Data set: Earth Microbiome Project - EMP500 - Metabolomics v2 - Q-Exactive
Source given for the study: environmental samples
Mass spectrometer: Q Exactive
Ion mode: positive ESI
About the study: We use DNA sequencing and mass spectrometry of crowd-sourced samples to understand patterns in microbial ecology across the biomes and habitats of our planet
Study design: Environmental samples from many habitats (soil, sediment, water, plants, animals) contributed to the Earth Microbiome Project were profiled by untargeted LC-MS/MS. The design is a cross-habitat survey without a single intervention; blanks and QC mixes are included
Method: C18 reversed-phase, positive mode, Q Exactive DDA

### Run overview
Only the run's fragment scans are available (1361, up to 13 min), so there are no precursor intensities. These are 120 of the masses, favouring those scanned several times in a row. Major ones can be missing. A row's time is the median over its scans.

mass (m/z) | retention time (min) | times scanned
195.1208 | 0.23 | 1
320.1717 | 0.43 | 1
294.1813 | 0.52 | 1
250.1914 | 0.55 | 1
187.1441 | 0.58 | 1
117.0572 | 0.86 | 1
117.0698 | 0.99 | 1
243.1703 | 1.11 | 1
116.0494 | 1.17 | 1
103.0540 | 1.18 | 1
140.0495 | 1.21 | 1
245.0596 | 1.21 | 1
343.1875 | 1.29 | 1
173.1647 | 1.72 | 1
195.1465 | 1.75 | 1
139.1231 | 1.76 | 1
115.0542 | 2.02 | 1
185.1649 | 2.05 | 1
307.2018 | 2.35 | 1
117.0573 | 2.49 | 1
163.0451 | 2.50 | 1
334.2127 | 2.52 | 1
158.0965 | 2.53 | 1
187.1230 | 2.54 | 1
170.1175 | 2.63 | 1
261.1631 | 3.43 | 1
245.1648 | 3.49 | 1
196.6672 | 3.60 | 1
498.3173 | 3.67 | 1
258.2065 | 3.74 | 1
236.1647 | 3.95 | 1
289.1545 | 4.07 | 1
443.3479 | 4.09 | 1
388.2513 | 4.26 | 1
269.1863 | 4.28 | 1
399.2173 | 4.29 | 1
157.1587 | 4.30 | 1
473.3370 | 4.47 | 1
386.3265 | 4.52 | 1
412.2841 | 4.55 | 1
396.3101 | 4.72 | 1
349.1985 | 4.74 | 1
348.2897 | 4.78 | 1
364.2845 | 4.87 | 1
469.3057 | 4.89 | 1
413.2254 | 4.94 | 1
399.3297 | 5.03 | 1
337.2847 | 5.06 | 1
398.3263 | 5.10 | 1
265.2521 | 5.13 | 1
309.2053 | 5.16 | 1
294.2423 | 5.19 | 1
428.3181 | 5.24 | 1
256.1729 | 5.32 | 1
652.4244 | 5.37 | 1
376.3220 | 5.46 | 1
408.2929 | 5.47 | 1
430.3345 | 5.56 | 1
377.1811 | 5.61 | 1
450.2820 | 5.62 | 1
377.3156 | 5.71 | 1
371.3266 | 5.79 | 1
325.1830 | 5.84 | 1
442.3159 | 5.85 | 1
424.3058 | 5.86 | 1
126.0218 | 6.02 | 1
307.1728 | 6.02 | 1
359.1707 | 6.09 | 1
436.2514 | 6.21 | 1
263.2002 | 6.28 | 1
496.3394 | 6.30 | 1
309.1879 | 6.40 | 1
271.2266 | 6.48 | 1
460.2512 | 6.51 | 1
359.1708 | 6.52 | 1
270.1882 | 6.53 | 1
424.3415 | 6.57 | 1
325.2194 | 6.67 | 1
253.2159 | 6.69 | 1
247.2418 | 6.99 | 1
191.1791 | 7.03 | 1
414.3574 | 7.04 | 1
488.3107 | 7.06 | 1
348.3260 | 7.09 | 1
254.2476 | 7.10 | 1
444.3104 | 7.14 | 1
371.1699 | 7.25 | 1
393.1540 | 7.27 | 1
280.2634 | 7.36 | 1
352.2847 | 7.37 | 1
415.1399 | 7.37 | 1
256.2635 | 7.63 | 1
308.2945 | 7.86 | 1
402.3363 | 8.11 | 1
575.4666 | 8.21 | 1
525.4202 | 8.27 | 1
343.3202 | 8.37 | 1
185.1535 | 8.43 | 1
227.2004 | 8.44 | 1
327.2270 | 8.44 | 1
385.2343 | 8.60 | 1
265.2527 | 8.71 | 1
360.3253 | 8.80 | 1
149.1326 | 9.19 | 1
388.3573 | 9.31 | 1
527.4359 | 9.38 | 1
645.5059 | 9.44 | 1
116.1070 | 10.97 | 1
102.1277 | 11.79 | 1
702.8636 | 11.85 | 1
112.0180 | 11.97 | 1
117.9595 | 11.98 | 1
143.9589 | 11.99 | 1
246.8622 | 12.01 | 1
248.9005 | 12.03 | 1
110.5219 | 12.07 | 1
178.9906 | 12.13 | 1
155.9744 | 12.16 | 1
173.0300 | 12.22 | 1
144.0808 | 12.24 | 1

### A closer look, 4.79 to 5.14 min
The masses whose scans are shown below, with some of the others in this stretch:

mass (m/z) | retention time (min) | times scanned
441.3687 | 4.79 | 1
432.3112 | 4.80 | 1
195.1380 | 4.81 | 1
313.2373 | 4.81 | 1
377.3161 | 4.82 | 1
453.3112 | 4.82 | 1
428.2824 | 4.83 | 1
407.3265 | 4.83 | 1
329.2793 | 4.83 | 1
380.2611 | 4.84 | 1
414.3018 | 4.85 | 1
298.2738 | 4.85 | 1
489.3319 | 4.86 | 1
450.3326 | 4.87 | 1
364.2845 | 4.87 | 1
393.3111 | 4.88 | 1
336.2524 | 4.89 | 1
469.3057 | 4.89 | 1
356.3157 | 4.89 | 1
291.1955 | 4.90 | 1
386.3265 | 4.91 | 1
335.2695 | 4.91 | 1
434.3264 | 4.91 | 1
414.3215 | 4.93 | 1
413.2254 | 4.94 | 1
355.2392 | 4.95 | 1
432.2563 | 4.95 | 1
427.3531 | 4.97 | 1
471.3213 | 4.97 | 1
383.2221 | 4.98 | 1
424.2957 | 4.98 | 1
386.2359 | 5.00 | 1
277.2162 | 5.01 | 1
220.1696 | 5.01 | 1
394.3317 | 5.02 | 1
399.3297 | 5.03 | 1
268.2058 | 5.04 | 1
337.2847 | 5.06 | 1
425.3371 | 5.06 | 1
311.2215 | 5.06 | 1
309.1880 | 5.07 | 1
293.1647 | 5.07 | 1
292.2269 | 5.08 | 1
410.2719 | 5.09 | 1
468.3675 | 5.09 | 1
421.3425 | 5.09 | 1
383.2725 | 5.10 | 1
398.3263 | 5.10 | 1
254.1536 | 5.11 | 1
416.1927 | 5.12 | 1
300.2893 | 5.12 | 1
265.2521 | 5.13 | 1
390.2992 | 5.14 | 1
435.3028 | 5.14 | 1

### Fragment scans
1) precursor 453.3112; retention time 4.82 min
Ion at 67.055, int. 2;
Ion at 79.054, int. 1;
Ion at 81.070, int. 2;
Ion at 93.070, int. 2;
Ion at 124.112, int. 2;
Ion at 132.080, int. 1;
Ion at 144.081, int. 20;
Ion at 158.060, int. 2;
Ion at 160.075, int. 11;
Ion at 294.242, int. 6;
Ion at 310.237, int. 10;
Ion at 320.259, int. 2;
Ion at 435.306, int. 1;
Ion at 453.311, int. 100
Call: Assigned ions: 310.237 C18H32NO3+, 294.242 C18H32NO2+, 160.075 C10H10NO+, 144.081 C10H10N+. Ion C28H41N2O3+, likely [M+H]+ of C28H40N2O3; structure open. (p = 0.82)

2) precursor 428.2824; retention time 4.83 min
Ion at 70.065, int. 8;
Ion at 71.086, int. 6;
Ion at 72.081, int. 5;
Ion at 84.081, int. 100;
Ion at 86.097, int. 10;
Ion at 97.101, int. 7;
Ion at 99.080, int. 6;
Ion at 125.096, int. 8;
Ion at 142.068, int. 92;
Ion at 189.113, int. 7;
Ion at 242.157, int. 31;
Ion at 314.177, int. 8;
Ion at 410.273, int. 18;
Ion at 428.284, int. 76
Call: Mass differences fit H2O to 410.273. Ranked ion formulas (unconfirmed): C23H42NO4S+ 0.88. The first would be C23H41NO4S as [M+H]+. If C23H42NO4S+: fragment formulas: 242.157 C13H24NOS+, 142.068 C7H12NS+, 84.081 C5H10N+. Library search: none.

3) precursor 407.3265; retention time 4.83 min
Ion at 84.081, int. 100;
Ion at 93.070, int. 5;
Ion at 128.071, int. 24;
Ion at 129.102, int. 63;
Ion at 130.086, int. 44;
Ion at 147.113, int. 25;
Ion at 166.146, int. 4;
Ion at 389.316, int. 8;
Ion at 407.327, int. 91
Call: Fragment formulas: 147.113 C6H15N2O2+, 130.086 C6H12NO2+, 129.102 C6H13N2O+, 84.081 C5H10N+. Ion C24H43N2O3+, likely [M+H]+ of C24H42N2O3; structure open. (p = 0.96)

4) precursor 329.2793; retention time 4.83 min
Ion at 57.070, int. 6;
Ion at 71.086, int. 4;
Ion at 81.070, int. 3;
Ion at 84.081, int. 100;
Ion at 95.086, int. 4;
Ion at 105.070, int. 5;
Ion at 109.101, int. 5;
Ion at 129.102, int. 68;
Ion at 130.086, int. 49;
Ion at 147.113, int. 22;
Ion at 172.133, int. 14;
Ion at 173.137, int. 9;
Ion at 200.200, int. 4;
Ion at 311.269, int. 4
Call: Ion C18H37N2O3+, likely [M+H]+ of C18H36N2O3; structure open. (p = 0.80). Class: Carboxylic acids and derivatives.
Possible structures for C18H36N2O3 [M+H]+ (probability):
- 28% Lys-C12:0, CCCCCCCCCCCC(=O)NC(CCCCN)C(=O)O
- 5% Lauroyl Lysine, CCCCCCCCCCCC(=O)NCCCCC(N)C(=O)O
- 67% something else

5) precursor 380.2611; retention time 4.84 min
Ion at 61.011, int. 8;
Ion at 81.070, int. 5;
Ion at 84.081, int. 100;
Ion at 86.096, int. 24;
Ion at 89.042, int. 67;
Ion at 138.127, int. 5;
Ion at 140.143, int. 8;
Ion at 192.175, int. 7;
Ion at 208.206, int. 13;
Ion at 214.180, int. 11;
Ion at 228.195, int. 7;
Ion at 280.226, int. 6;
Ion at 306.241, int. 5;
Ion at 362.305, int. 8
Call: Low-mass fragments fit 140.143 C9H18N+, 86.096 C5H12N+, 84.081 C5H10N+. Possible markers: 86.096 (leucine or isoleucine immonium), 84.081 (lysine or pipecolate immonium). Ranked ion formulas (unconfirmed): C22H38NO2S+ 0.34. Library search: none.

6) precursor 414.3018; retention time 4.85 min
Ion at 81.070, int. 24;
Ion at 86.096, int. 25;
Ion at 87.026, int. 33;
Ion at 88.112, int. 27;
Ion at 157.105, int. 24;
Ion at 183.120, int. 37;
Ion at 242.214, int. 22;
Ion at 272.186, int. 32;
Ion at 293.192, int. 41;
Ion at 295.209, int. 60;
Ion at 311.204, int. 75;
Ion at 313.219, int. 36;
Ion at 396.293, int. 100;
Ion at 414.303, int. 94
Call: Low-mass fragments fit 88.112 C5H14N+, 86.096 C5H12N+, 81.070 C6H9+. Possible markers: 86.096 (leucine or isoleucine immonium). Formula: undetermined. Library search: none.

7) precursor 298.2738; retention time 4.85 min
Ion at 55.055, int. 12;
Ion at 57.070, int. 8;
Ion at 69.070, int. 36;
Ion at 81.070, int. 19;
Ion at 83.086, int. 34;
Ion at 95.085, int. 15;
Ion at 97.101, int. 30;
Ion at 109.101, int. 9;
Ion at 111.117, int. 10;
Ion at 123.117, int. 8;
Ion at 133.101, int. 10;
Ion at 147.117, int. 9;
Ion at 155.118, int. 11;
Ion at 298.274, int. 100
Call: Assigned ions: 97.101 C7H13+, 95.085 C7H11+, 83.086 C6H11+, 81.070 C6H9+, 69.070 C5H9+, 55.055 C4H7+. The ion is C18H36NO2+. (p = 1.00)

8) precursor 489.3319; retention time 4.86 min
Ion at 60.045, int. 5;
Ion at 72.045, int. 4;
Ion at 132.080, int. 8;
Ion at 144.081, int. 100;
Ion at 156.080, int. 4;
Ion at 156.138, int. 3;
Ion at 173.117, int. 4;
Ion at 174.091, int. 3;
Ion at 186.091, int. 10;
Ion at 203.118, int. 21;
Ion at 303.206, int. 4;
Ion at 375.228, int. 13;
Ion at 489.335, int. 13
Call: Ion C28H45N2O5+, likely [M+H]+ of C28H44N2O5; structure open. (p = 0.72)

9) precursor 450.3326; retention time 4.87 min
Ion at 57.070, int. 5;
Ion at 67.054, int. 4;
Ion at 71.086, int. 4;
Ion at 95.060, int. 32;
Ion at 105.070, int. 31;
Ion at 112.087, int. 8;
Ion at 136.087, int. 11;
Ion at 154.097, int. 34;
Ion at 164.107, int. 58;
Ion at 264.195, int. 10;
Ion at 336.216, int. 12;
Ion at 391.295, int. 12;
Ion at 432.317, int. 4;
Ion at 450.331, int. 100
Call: Assigned product ions: 164.107 C10H14NO+, 154.097 C7H12N3O+. Ion formula probably C25H44N3O4+. (p = 0.86)

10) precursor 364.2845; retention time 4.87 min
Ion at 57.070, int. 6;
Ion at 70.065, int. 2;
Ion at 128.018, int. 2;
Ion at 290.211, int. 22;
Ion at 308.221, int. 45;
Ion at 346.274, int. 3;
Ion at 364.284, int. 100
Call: Ion C22H38NO3+, likely [M+H]+ of C22H37NO3; structure open. (p = 0.78)

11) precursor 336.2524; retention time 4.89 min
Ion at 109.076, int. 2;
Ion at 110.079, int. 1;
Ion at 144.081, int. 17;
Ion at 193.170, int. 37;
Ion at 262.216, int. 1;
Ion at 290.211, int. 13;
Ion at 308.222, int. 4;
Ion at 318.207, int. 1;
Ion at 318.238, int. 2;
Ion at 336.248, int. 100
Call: Mass differences fit C2H4 to 308.222, C2H6O to 290.211. Formula: undetermined. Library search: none.

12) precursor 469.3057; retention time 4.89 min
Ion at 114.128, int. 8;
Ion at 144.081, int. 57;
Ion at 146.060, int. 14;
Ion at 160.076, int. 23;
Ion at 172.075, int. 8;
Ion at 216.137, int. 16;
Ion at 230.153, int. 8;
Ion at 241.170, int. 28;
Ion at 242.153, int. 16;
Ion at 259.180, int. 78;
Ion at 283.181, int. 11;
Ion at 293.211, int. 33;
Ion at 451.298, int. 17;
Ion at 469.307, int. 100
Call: Assigned product ions: 293.211 C18H29O3+, 259.180 C16H23N2O+, 242.153 C16H20NO+, 241.170 C16H21N2+, 160.076 C10H10NO+, 144.081 C10H10N+. Ion C28H41N2O4+, likely [M+H]+ of C28H40N2O4; structure open. (p = 0.78)

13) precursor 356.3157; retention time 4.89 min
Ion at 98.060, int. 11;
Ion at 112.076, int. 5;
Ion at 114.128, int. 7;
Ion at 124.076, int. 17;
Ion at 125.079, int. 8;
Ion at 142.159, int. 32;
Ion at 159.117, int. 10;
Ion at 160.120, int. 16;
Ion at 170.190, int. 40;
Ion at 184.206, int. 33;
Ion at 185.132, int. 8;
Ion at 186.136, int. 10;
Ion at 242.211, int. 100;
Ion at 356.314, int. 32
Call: Ion C21H42NO3+, likely [M+H]+ of C21H41NO3; structure open. (p = 0.82)

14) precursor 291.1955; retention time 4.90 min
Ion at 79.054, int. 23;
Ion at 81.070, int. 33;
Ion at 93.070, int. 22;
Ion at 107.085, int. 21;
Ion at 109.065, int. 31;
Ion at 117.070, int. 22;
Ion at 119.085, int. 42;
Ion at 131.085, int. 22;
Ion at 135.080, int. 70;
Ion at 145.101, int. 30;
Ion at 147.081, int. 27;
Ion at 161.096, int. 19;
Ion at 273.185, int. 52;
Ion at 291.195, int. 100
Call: Fragments: 273.185 C18H25O2+, 135.080 C9H11O+, 119.085 C9H11+. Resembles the [M+H-2H2O]+ spectrum of FA 18:2;O3 (m/z 293.2111); the precursor differs by -H2. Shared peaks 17, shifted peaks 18. Ion formula C18H27O3+. Treat the relationship as a lead only.

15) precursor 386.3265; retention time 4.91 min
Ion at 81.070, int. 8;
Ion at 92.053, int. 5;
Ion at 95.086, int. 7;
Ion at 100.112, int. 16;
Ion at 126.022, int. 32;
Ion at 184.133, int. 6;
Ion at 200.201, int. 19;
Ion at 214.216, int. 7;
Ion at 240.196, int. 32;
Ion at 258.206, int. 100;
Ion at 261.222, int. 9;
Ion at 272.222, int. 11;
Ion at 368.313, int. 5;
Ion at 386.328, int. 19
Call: The ion is C22H44NO4+. (p = 0.94)

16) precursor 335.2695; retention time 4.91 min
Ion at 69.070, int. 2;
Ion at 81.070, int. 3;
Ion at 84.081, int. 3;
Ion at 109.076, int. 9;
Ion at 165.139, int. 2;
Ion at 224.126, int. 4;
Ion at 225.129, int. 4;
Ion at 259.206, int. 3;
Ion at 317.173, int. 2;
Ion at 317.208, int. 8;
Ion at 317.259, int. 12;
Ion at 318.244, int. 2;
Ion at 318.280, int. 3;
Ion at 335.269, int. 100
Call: The ion is C20H35N2O2+. (p = 0.91)

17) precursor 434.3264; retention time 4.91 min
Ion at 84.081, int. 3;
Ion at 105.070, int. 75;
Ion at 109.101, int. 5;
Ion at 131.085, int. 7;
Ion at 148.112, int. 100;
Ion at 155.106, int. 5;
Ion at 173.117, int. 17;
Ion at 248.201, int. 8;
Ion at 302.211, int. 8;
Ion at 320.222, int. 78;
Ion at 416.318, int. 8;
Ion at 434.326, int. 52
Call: Peaks explained: 320.222 C19H30NO3+, 148.112 C10H14N+. The ion is C26H44NO4+. (p = 0.95)

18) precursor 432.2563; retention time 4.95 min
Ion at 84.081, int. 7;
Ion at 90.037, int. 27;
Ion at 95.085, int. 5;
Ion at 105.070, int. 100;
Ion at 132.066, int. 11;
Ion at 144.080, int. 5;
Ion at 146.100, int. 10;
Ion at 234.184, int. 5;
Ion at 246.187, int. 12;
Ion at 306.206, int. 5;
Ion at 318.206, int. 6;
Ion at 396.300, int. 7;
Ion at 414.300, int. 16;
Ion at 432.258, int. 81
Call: Ranked ion formulas (unconfirmed): C25H38NO3S+ 0.75. The first would be C25H37NO3S as [M+H]+. If C25H38NO3S+: peaks explained: 132.066 C5H10NO3+, 105.070 C8H9+, 90.037 C3H8NS+. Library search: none.

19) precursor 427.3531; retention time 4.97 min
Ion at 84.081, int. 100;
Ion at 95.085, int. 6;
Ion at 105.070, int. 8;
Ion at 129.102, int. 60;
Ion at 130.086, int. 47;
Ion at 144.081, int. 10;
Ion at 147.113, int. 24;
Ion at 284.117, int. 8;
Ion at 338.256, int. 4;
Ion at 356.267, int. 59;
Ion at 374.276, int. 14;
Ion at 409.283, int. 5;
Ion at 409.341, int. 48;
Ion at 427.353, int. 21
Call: Fragment formulas: 409.341 C24H45N2O3+, 130.086 C6H12NO2+, 129.102 C6H13N2O+, 84.081 C5H10N+. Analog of Lys-C16:0 (CCCCCCCCCCCCCCCC(=O)NC(CCCCN)C(=O)O); mass difference +42.0106, +C2H2O. (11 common, 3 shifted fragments) Formula C24H46N2O4, [M+H]+. The link is tentative.

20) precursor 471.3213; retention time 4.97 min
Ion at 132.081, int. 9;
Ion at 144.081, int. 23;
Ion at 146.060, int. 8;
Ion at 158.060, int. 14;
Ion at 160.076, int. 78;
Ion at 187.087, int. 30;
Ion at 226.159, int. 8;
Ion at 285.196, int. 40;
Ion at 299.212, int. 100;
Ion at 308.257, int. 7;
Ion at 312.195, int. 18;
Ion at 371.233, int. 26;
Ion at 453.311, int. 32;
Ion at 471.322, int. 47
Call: Ion C28H43N2O4+, likely [M+H]+ of C28H42N2O4; structure open. (p = 0.73)

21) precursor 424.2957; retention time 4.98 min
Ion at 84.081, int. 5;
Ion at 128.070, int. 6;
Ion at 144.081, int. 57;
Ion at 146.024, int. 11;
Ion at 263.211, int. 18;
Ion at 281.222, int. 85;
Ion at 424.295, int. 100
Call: The ion is C26H38N3O2+. (p = 0.92)

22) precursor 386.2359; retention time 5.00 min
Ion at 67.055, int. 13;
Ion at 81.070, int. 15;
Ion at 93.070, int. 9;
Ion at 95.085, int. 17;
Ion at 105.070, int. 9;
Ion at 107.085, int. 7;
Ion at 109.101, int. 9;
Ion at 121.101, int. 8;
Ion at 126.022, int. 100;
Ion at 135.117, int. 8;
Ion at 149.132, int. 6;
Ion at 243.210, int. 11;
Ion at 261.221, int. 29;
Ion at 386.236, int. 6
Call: A weak lead: FA 18:3 amide of taurine, C20H35NO4S, [M+H]+. (p = 0.94)

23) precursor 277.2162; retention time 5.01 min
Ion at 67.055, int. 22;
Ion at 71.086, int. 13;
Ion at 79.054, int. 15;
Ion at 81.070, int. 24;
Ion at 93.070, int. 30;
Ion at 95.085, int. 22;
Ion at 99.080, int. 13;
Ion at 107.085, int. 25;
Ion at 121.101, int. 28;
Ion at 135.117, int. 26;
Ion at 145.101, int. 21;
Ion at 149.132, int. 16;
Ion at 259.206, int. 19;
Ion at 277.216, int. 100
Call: Peaks explained: 135.117 C10H15+, 121.101 C9H13+, 107.085 C8H11+, 93.070 C7H9+. The ion is C18H29O2+. (p = 1.00)

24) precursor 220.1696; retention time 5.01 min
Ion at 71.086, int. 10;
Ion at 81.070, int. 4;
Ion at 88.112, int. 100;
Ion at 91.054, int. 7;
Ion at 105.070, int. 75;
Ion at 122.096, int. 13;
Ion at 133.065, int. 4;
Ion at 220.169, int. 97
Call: Assigned product ions: 105.070 C8H9+, 88.112 C5H14N+. Ion C14H22NO+, likely [M+H]+ of C14H21NO; structure open. (p = 0.99)

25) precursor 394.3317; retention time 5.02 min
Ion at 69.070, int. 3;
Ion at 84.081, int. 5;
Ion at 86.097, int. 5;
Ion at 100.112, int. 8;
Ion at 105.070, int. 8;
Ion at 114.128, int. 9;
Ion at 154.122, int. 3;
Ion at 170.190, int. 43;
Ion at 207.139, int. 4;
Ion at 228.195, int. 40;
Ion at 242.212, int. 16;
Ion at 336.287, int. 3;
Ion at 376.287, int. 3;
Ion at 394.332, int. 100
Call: Ion formula probably C24H44NO3+. (p = 0.71)

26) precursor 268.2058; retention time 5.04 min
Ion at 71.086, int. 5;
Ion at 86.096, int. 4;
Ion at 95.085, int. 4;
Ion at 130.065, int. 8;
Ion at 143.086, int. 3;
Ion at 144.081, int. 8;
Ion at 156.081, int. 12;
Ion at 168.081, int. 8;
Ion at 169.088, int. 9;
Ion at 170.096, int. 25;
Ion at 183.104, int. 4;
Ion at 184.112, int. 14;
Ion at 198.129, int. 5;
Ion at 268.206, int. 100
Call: The ion is C19H26N+. (p = 0.97)

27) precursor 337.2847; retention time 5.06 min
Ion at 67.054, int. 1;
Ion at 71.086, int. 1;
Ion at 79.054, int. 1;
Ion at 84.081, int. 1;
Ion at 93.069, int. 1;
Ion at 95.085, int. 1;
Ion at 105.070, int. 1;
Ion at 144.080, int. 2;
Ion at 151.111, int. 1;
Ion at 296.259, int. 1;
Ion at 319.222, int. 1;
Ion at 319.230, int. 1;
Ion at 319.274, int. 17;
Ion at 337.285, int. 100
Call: Assigned ions: 319.274 C20H35N2O+, 144.080 C10H10N+, 95.085 C7H11+, 84.081 C5H10N+. The ion is C20H37N2O2+. (p = 0.97)

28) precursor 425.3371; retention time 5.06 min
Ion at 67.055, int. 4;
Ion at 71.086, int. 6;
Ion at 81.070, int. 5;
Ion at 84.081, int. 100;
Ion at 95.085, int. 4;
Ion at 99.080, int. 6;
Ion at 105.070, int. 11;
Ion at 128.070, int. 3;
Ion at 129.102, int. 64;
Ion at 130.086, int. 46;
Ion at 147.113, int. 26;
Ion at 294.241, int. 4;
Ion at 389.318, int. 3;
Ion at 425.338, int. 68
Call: Assigned product ions: 129.102 C6H13N2O+, 84.081 C5H10N+. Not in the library, but it fragments like FA 16:1 amide of lysine offset by +42.0106 = +C2H2O. (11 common, 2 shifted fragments) Likely C24H44N2O4, observed as [M+H]+. The formula is firmer than the structure.

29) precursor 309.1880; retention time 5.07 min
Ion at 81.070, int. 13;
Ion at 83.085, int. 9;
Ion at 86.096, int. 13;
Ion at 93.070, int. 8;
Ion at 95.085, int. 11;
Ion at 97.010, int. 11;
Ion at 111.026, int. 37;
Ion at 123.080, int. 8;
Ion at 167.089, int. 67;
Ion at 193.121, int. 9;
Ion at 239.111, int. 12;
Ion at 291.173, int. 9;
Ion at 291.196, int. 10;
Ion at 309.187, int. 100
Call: Assigned ions: 167.089 C10H15S+, 111.026 C6H7S+. Precursor ion composition C18H29O2S+; no structure assigned.

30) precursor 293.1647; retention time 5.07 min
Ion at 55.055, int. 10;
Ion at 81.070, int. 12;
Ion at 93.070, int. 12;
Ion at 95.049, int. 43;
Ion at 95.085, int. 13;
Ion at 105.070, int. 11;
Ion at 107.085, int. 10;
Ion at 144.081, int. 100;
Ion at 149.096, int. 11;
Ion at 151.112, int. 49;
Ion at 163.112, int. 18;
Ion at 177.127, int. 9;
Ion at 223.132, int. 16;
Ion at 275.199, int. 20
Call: C19H20N2O, seen as [M+H]+: FA 9:4 amide of tryptamine. Belongs to N-acyl amide.

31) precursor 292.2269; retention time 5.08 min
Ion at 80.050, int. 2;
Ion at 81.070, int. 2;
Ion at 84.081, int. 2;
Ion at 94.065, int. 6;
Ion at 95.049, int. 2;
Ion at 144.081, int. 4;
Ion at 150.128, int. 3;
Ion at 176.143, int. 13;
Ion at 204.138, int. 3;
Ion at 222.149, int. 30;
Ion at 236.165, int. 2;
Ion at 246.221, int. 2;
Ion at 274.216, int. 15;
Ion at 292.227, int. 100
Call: Fragments: 274.216 C18H28NO+, 222.149 C13H20NO2+, 176.143 C12H18N+. The ion is C18H30NO2+. (p = 0.99)

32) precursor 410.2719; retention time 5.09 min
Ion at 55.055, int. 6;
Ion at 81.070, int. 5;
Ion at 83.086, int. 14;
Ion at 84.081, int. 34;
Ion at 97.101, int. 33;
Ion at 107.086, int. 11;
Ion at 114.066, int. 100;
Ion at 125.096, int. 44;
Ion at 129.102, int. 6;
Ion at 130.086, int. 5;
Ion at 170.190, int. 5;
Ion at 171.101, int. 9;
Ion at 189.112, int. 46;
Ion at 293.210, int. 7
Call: Low-mass fragments fit 125.096 C8H13O+, 114.066 C4H8N3O+, 97.101 C7H13+, 84.081 C5H10N+, 83.086 C6H11+. Possible markers: 84.081 (lysine or pipecolate immonium). Formula: undetermined. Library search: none.

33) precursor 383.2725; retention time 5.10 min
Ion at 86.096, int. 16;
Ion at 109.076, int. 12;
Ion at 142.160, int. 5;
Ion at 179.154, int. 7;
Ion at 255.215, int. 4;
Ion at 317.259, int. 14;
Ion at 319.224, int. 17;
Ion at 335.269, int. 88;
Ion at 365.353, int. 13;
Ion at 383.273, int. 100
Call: Mass differences fit CH4S to 335.269. Low-mass fragments fit 109.076 C6H9N2+, 86.096 C5H12N+. Possible markers: 86.096 (leucine or isoleucine immonium). Ranked ion formulas (unconfirmed): C21H39N2O2S+ 0.09. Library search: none.

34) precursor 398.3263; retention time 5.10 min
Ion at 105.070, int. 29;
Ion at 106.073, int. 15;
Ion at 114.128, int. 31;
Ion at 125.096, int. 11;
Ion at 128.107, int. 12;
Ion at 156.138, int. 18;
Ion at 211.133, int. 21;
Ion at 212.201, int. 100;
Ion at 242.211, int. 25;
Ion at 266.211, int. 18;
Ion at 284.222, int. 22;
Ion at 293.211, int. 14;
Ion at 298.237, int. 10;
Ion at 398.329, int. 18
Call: Ion formula probably C23H44NO4+. (p = 0.57)

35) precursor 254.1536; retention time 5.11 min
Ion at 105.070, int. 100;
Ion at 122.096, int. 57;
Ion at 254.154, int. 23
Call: Assigned product ions: 122.096 C8H12N+, 105.070 C8H9+. Ion C17H20NO+, likely [M+H]+ of C17H19NO; structure open. (p = 1.00) Class: Fatty Acyls.

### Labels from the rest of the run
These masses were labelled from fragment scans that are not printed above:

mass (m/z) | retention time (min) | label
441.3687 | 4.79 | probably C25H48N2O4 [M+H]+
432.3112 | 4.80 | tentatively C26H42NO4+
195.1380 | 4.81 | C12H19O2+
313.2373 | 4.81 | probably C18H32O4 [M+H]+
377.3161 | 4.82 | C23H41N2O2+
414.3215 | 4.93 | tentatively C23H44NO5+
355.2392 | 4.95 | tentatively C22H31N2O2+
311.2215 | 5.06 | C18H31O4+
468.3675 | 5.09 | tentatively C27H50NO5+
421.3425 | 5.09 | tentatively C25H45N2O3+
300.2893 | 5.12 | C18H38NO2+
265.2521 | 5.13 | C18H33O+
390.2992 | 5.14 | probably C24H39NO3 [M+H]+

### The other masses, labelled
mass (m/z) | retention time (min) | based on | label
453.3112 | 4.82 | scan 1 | probably C28H40N2O3 [M+H]+
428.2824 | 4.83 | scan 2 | no label
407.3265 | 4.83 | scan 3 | probably C24H42N2O3 [M+H]+
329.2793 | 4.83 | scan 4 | probably C18H36N2O3 [M+H]+
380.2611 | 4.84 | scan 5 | no label
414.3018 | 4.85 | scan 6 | no label
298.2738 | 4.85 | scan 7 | C18H36NO2+
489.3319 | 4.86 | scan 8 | probably C28H44N2O5 [M+H]+
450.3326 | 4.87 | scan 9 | tentatively C25H44N3O4+
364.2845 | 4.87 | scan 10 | probably C22H37NO3 [M+H]+
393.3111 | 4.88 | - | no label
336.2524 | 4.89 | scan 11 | no label
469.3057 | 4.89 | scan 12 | probably C28H40N2O4 [M+H]+
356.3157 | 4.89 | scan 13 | probably C21H41NO3 [M+H]+
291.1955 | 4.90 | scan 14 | C18H27O3+
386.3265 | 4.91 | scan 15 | C22H44NO4+
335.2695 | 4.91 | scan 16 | C20H35N2O2+
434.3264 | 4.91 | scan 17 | C26H44NO4+
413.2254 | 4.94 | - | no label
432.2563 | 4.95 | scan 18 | no label
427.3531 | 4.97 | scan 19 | probably C24H46N2O4 [M+H]+
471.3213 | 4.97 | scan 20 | probably C28H42N2O4 [M+H]+
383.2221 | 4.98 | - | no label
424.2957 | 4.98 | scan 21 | C26H38N3O2+
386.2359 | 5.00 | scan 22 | tentatively FA 18:3 amide of taurine, C20H35NO4S [M+H]+
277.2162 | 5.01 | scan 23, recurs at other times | C18H29O2+ (perhaps background, or a peak's tail)
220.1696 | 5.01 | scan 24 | probably C14H21NO [M+H]+
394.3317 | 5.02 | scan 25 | tentatively C24H44NO3+
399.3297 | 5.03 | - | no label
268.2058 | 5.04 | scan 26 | C19H26N+
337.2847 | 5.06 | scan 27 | C20H37N2O2+
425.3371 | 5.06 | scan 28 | probably C24H44N2O4 [M+H]+
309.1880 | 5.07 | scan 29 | C18H29O2S+
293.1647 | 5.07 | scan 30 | putatively FA 9:4 amide of tryptamine, C19H20N2O [M+H]+
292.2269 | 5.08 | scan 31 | C18H30NO2+
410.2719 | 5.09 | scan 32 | no label
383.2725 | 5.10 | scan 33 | no label
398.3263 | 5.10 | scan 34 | tentatively C23H44NO4+
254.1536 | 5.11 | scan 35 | probably C17H19NO [M+H]+
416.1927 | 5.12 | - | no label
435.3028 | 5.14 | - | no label